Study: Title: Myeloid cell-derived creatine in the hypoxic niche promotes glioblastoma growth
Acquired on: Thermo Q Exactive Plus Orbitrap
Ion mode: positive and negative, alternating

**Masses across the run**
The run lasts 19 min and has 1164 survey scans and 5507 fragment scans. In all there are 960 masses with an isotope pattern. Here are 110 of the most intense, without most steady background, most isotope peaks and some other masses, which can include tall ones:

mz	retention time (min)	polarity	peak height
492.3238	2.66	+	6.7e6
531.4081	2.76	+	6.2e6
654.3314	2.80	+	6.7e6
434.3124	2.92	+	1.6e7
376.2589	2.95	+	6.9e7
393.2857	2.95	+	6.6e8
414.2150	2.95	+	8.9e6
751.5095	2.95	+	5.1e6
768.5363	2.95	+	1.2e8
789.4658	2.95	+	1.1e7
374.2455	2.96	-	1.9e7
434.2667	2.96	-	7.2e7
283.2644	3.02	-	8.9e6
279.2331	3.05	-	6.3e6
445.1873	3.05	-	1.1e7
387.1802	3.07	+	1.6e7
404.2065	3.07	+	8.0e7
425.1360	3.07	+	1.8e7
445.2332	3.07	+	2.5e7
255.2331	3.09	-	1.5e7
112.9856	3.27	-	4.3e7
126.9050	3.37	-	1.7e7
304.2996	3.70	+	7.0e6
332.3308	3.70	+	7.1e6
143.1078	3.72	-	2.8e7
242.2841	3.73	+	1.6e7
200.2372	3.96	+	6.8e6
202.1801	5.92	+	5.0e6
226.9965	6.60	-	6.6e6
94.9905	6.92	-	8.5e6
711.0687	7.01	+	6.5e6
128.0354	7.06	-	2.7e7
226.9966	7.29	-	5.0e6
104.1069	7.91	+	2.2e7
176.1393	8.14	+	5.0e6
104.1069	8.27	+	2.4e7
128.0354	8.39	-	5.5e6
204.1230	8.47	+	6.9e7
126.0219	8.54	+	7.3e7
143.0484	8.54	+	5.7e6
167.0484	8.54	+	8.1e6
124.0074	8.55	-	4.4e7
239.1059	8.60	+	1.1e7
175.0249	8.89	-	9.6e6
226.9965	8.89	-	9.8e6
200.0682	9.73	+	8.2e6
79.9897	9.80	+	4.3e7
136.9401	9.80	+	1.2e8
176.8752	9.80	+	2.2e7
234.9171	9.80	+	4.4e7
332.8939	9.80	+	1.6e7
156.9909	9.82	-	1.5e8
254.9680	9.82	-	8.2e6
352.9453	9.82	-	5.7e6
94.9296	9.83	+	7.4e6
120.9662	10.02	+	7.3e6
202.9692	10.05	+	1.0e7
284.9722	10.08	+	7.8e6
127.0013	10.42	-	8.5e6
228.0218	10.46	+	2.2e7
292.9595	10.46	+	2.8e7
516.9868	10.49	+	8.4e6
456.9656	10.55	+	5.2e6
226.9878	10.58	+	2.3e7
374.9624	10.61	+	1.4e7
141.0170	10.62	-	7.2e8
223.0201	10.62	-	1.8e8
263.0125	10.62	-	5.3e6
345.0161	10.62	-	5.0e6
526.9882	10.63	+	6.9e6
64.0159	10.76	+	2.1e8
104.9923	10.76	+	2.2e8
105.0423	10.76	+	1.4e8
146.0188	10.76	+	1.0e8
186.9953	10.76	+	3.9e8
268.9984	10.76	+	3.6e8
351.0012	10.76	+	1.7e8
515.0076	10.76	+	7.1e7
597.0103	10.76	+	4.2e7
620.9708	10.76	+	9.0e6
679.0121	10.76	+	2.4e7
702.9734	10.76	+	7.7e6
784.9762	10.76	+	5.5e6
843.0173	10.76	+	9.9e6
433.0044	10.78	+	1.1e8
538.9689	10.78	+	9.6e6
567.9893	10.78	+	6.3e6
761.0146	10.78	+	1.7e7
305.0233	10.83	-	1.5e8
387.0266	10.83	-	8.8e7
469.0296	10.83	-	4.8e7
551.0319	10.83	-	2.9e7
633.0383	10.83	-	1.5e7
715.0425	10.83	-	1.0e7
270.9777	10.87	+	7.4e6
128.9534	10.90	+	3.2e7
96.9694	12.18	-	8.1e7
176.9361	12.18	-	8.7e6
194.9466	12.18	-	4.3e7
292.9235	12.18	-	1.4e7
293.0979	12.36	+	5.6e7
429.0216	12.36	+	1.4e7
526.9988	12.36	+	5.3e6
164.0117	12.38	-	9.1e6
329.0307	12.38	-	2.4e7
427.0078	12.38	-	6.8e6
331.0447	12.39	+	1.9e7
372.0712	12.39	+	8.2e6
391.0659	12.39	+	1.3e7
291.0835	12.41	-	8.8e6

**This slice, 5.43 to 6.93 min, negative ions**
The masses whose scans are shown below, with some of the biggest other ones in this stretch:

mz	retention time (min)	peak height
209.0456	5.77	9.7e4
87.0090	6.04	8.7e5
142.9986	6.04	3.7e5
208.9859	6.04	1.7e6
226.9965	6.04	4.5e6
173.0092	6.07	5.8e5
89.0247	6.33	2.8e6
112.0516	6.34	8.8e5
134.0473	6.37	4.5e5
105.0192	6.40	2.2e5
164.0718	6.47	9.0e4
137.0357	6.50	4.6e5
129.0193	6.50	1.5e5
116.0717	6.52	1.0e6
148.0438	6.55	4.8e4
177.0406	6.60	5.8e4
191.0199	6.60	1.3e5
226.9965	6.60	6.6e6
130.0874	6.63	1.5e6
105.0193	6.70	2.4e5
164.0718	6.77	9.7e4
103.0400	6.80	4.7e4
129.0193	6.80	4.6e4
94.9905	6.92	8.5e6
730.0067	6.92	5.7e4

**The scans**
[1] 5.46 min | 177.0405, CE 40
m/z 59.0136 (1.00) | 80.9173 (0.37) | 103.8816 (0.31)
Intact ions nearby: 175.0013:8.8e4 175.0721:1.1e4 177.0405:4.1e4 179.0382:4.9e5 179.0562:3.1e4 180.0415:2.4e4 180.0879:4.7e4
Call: Composition C6H9O6-; not identified further. (p = 0.98).
Peak assignments:
  59.0136 = C2H3O2-

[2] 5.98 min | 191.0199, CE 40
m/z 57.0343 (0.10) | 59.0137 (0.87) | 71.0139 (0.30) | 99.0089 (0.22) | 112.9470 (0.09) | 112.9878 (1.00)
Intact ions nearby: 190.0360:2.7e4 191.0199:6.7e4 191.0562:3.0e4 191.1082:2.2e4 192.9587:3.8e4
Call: Ion C6H7O7-, likely [M-H]- of C6H8O7; structure open. (p = 0.85).
Chance of each structure for C6H8O7 [M-H]-:
  0.06 O=C1OC(C(O)CO)C(O)=C1OO
  0.06 5-[(1S)-1,2-dihydroxyethyl]-3,3-dihydroxyoxolane-2,4-dione, O=C1OC(C(O)CO)C(=O)C1(O)O
  0.05 dehydroascorbate (bicyclic form), O=C1OC2C(O)COC2(O)C1(O)O
  0.04 5-[(1S)-1,2-dihydroxyethyl]-3,4,5-trihydroxyfuran-2-one, O=C1OC(O)(C(O)CO)C(O)=C1O
  0.03 O=C1OC(C(O)CO)C(O)(O)C1=O (in silico)
  0.76 something else
Peak assignments:
  57.0343 = C3H5O-
  59.0137 = C2H3O2-
  71.0139 = C3H3O2-
  99.0089 = C4H3O3- (C2H4O4 lost)
  112.9878 = C4HO4- (C2H6O3 lost)

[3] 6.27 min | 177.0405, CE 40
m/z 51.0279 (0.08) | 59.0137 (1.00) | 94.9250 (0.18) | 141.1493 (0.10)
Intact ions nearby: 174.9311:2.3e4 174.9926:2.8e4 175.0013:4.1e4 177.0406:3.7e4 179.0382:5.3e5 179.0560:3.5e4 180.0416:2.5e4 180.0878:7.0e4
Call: Composition C6H9O6-; not identified further. (p = 0.98).
Peak assignments:
  59.0137 = C2H3O2-

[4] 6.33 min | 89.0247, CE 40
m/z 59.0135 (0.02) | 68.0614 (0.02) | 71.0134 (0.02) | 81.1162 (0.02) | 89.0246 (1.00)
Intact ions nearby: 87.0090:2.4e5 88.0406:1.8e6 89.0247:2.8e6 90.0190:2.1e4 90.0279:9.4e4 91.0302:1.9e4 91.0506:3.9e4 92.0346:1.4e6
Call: Ion C3H5O3-, likely [M-H]- of C3H6O3; structure open. (p = 0.92).
Chance of each structure for C3H6O3 [M-H]-:
  0.41 Glyceraldehyde, O=CC(O)CO
  0.03 3-hydroxypropionic acid, O=C(O)CCO
  0.56 something else
Peak assignments:
  59.0135 = C2H3O2- (CH2O lost)
  71.0134 = C3H3O2- (H2O lost)
  89.0246 = precursor

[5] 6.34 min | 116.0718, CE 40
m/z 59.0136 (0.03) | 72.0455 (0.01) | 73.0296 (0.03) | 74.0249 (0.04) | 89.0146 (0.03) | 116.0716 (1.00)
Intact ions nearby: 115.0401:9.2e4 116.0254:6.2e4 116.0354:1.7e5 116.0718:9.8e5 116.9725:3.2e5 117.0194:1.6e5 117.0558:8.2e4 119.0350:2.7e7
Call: Composition C5H10NO2-; not identified further. (p = 1.00). Likely class: Carboxylic acids and derivatives.
Peak assignments:
  59.0136 = C2H3O2- (C3H7N lost)
  72.0455 = C3H6NO- (C2H4O lost)
  73.0296 = C3H5O2- (C2H5N lost)
  74.0249 = C2H4NO2- (C3H6 lost)
  116.0716 = precursor

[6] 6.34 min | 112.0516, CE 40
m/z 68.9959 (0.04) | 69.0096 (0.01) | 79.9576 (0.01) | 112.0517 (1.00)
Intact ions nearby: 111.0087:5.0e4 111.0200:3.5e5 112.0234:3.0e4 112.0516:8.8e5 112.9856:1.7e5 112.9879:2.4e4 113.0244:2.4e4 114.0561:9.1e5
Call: Ion C4H6N3O-, likely [M-H]- of C4H7N3O; structure open.

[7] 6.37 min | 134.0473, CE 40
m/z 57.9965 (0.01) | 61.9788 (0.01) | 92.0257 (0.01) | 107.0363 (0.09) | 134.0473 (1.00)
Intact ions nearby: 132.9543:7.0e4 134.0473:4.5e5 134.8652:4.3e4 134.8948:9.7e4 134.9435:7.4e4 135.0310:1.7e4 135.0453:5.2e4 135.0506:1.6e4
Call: Composition C5H4N5-; not identified further. (p = 1.00).
Peak assignments:
  92.0257 = C4H2N3- (CH2N2 lost)
  107.0363 = C4H3N4- (HCN lost)
  134.0473 = precursor

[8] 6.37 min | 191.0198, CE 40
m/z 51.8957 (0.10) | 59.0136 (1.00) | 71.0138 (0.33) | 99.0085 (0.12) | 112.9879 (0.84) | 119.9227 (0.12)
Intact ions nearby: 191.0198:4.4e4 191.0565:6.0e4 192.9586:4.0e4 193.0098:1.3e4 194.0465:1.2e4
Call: Ion C6H7O7-, likely [M-H]- of C6H8O7; structure open. (p = 0.85) The spectrum may be mixed.
Chance of each structure for C6H8O7 [M-H]-:
  0.06 O=C1OC(C(O)CO)C(O)=C1OO
  0.06 5-[(1S)-1,2-dihydroxyethyl]-3,3-dihydroxyoxolane-2,4-dione, O=C1OC(C(O)CO)C(=O)C1(O)O
  0.05 dehydroascorbate (bicyclic form), O=C1OC2C(O)COC2(O)C1(O)O
  0.04 5-[(1S)-1,2-dihydroxyethyl]-3,4,5-trihydroxyfuran-2-one, O=C1OC(O)(C(O)CO)C(O)=C1O
  0.03 O=C1OC(C(O)CO)C(O)(O)C1=O (in silico)
  0.76 something else
Peak assignments:
  59.0136 = C2H3O2-
  71.0138 = C3H3O2-
  99.0085 = C4H3O3- (C2H4O4 lost)
  112.9879 = C4HO4- (C2H6O3 lost)

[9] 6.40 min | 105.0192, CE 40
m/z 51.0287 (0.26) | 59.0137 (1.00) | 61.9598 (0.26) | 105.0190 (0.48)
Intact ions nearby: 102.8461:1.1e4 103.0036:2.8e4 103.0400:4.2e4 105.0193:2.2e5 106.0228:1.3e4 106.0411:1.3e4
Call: Composition C3H5O4-; not identified further. (p = 1.00).
Peak assignments:
  59.0137 = C2H3O2- (CH2O2 lost)
  105.0190 = precursor

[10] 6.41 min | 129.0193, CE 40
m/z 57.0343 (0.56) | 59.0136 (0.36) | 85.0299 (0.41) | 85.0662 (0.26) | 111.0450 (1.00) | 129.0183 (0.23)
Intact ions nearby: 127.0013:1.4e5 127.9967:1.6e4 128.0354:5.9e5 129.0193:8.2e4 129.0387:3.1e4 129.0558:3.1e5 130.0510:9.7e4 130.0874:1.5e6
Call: Ion C5H5O4-, likely [M-H]- of C5H6O4; structure open. (p = 0.81) The spectrum may be mixed.
Chance of each structure for C5H6O4 [M-H]-:
  0.21 Acetylpyruvic acid, CC(=O)CC(=O)C(=O)O
  0.19 2,5-dioxopentanoic acid, O=CCCC(=O)C(=O)O
  0.08 1-ethyl-2,4,6-trioxabicyclo[3.1.0]hexan-3-one, CCC12OC(=O)OC1O2
  0.52 something else
Peak assignments:
  57.0343 = C3H5O- (C2O3 lost)
  59.0136 = C2H3O2- (C3H2O2 lost)
  85.0299 = C4H5O2- (CO2 lost)
  129.0183 = precursor

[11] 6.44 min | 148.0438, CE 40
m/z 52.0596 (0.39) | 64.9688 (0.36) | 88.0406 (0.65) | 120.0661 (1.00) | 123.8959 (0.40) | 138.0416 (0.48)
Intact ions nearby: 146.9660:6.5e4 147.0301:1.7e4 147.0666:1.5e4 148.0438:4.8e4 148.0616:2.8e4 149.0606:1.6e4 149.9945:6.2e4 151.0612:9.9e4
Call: Composition C5H10NO2S-; not identified further. A better scan would help confirm this. Some main peaks are unassigned, so the spectrum may be mixed.

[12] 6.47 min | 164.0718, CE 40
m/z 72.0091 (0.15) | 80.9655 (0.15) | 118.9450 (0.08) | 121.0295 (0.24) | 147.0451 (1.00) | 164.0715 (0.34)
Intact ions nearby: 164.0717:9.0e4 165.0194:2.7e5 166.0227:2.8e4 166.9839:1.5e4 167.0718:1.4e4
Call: Tentatively Phenylalanine, NC(Cc1ccccc1)C(=O)O or a related isomer (C9H11NO2, [M-H]-). (p = 0.64).
Chance of each structure for C9H11NO2 [M-H]-:
  0.34 Phenylalanine, NC(Cc1ccccc1)C(=O)O
  0.66 something else
Peak assignments:
  72.0091 = C2H2NO2- (C7H8 lost)
  121.0295 = C7H5O2- (C2H5N lost)
  147.0451 = C9H7O2- (NH3 lost)
  164.0715 = precursor

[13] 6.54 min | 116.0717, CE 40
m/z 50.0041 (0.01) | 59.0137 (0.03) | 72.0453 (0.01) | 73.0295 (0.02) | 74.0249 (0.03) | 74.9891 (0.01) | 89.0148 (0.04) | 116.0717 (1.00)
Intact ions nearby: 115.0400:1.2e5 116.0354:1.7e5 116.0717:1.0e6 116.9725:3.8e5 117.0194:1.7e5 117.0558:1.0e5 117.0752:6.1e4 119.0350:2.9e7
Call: Composition C5H10NO2-; not identified further. (p = 1.00). Likely class: Carboxylic acids and derivatives.
Peak assignments:
  50.0041 = C3N-
  59.0137 = C2H3O2- (C3H7N lost)
  72.0453 = C3H6NO- (C2H4O lost)
  73.0295 = C3H5O2- (C2H5N lost)
  74.0249 = C2H4NO2- (C3H6 lost)
  116.0717 = precursor

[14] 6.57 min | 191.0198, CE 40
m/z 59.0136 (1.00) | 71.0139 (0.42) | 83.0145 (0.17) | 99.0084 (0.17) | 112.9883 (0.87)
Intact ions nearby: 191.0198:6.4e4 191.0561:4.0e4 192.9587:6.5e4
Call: Ion C6H7O7-, likely [M-H]- of C6H8O7; structure open. (p = 0.86).
Chance of each structure for C6H8O7 [M-H]-:
  0.06 O=C1OC(C(O)CO)C(O)=C1OO
  0.06 5-[(1S)-1,2-dihydroxyethyl]-3,3-dihydroxyoxolane-2,4-dione, O=C1OC(C(O)CO)C(=O)C1(O)O
  0.05 dehydroascorbate (bicyclic form), O=C1OC2C(O)COC2(O)C1(O)O
  0.04 5-[(1S)-1,2-dihydroxyethyl]-3,4,5-trihydroxyfuran-2-one, O=C1OC(O)(C(O)CO)C(O)=C1O
  0.03 O=C1OC(C(O)CO)C(O)(O)C1=O (in silico)
  0.76 something else
Peak assignments:
  59.0136 = C2H3O2-
  71.0139 = C3H3O2-
  83.0145 = C4H3O2-
  99.0084 = C4H3O3- (C2H4O4 lost)
  112.9883 = C4HO4- (C2H6O3 lost)

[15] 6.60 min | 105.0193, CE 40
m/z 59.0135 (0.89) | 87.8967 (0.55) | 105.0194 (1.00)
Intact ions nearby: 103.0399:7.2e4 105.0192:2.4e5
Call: Composition C3H5O4-; not identified further. A better scan would help confirm this. (p = 0.98).
Peak assignments:
  59.0135 = C2H3O2- (CH2O2 lost)
  105.0194 = precursor

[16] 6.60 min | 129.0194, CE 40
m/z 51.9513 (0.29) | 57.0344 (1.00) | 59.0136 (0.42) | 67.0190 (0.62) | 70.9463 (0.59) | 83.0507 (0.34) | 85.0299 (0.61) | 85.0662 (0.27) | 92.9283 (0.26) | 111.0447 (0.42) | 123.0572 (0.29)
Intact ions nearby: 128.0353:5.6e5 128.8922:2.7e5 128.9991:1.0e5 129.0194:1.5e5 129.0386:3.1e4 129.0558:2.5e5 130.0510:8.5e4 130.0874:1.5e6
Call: Ion C5H5O4-, likely [M-H]- of C5H6O4; structure open. (p = 0.82) The spectrum may be mixed.
Chance of each structure for C5H6O4 [M-H]-:
  0.27 2,5-dioxopentanoic acid, O=CCCC(=O)C(=O)O
  0.14 Acetylpyruvic acid, CC(=O)CC(=O)C(=O)O
  0.12 2-hydroxy-4-oxopent-2-enoic acid, CC(=O)C=C(O)C(=O)O
  0.05 O=C1CCC(C(=O)O)O1
  0.42 something else
Peak assignments:
  57.0344 = C3H5O- (C2O3 lost)
  59.0136 = C2H3O2- (C3H2O2 lost)
  67.0190 = C4H3O- (CH2O3 lost)
  85.0299 = C4H5O2- (CO2 lost)

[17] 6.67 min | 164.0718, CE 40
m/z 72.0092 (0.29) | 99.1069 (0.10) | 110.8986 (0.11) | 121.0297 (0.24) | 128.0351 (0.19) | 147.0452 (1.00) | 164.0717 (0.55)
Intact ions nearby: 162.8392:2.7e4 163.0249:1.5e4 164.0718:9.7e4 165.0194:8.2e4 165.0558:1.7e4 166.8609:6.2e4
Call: Likely Phenylalanine, NC(Cc1ccccc1)C(=O)O or a close isomer (C9H11NO2, [M-H]-). (p = 0.85).
Chance of each structure for C9H11NO2 [M-H]-:
  0.45 Phenylalanine, NC(Cc1ccccc1)C(=O)O
  0.55 something else
Peak assignments:
  72.0092 = C2H2NO2- (C7H8 lost)
  121.0297 = C7H5O2- (C2H5N lost)
  147.0452 = C9H7O2- (NH3 lost)
  164.0717 = precursor

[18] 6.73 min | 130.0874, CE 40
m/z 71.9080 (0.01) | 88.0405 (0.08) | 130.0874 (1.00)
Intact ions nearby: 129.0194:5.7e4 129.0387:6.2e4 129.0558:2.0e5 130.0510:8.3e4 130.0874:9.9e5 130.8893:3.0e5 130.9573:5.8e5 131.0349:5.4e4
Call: Composition C6H12NO2-; not identified further. A better scan would help confirm this. (p = 0.95).
Peak assignments:
  88.0405 = C3H6NO2- (C3H6 lost)
  130.0874 = precursor

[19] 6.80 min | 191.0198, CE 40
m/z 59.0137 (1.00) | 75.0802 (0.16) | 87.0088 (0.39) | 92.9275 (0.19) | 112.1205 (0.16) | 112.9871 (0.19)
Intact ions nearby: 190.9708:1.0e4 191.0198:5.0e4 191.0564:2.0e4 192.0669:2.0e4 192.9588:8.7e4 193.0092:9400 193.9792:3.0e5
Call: Composition C6H7O7-; not identified further. A better scan would help confirm this. (p = 0.97).
Peak assignments:
  59.0137 = C2H3O2-
  87.0088 = C3H3O3-
  112.9871 = C4HO4- (C2H6O3 lost)

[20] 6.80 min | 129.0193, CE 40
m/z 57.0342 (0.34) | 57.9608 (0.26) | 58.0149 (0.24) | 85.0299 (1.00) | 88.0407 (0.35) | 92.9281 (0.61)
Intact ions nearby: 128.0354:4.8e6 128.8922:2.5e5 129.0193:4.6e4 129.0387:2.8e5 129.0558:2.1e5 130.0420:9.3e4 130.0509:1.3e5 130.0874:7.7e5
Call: Ion C5H5O4-, likely [M-H]- of C5H6O4; structure open. The spectrum may be mixed.

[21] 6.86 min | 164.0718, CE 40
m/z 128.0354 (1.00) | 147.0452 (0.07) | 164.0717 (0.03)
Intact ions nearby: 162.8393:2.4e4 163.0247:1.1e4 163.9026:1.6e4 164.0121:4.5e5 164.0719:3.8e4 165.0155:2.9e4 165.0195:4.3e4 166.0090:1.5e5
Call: Composition C9H10NO2-; not identified further. Some main peaks are unassigned, so the spectrum may be mixed. The spectrum may be mixed.

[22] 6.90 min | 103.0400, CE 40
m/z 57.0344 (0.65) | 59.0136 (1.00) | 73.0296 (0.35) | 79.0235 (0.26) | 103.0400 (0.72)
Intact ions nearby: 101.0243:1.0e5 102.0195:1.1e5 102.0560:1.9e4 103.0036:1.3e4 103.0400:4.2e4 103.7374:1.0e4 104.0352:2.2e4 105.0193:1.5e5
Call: Composition C4H7O3-; not identified further. (p = 1.00). Likely class: Organooxygen compounds.
Peak assignments:
  57.0344 = C3H5O- (CH2O2 lost)
  59.0136 = C2H3O2- (C2H4O lost)
  73.0296 = C3H5O2- (CH2O lost)
  103.0400 = precursor

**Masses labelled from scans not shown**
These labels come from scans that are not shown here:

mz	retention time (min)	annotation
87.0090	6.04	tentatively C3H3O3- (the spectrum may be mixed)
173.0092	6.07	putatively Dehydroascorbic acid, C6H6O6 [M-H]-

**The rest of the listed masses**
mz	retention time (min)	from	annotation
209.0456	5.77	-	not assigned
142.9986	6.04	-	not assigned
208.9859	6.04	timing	probably [M+Cl]- of the molecule that gives 173.0092 (putatively Dehydroascorbic acid)
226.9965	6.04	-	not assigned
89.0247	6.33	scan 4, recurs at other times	probably C3H6O3 [M-H]- (perhaps background, or a peak's tail)
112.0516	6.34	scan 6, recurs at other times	probably C4H7N3O [M-H]- (perhaps background, or a peak's tail)
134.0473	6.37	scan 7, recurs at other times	C5H4N5- (perhaps background, or a peak's tail)
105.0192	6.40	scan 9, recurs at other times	C3H5O4- (perhaps background, or a peak's tail)
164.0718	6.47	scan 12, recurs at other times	tentatively Phenylalanine or an isomer, C9H11NO2 [M-H]- (perhaps background, or a peak's tail)
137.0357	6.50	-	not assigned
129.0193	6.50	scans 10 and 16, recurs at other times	probably C5H6O4 [M-H]- (the spectrum may be mixed) (perhaps background, or a peak's tail)
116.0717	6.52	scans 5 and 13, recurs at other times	C5H10NO2- (perhaps background, or a peak's tail)
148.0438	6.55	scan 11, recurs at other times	probably C5H10NO2S- (the spectrum may be mixed) (perhaps background, or a peak's tail)
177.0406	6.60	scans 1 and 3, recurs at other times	C6H9O6- (perhaps background, or a peak's tail)
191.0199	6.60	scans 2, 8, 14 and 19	probably C6H8O7 [M-H]-
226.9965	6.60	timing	probably [M+Cl]- of the molecule that gives 191.0199 (C6H8O7)
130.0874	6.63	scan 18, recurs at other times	probably C6H12NO2- (perhaps background, or a peak's tail)
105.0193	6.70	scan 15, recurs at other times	probably C3H5O4- (perhaps background, or a peak's tail)
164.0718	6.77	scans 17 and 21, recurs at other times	likely Phenylalanine or an isomer, C9H11NO2 [M-H]- (perhaps background, or a peak's tail)
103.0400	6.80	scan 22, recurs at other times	C4H7O3- (perhaps background, or a peak's tail)
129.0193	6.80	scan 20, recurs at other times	probably C5H6O4 [M-H]- (the spectrum may be mixed) (perhaps background, or a peak's tail)
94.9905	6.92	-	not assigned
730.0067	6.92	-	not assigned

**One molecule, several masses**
- At 6.07 min, 2 masses probably come from one molecule, putatively Dehydroascorbic acid (C6H6O6): 173.0092 [M-H]- and 208.9859 [M+Cl]-.
- At 6.60 min, 2 masses probably come from one molecule, C6H8O7: 191.0199 [M-H]- and 226.9965 [M+Cl]-.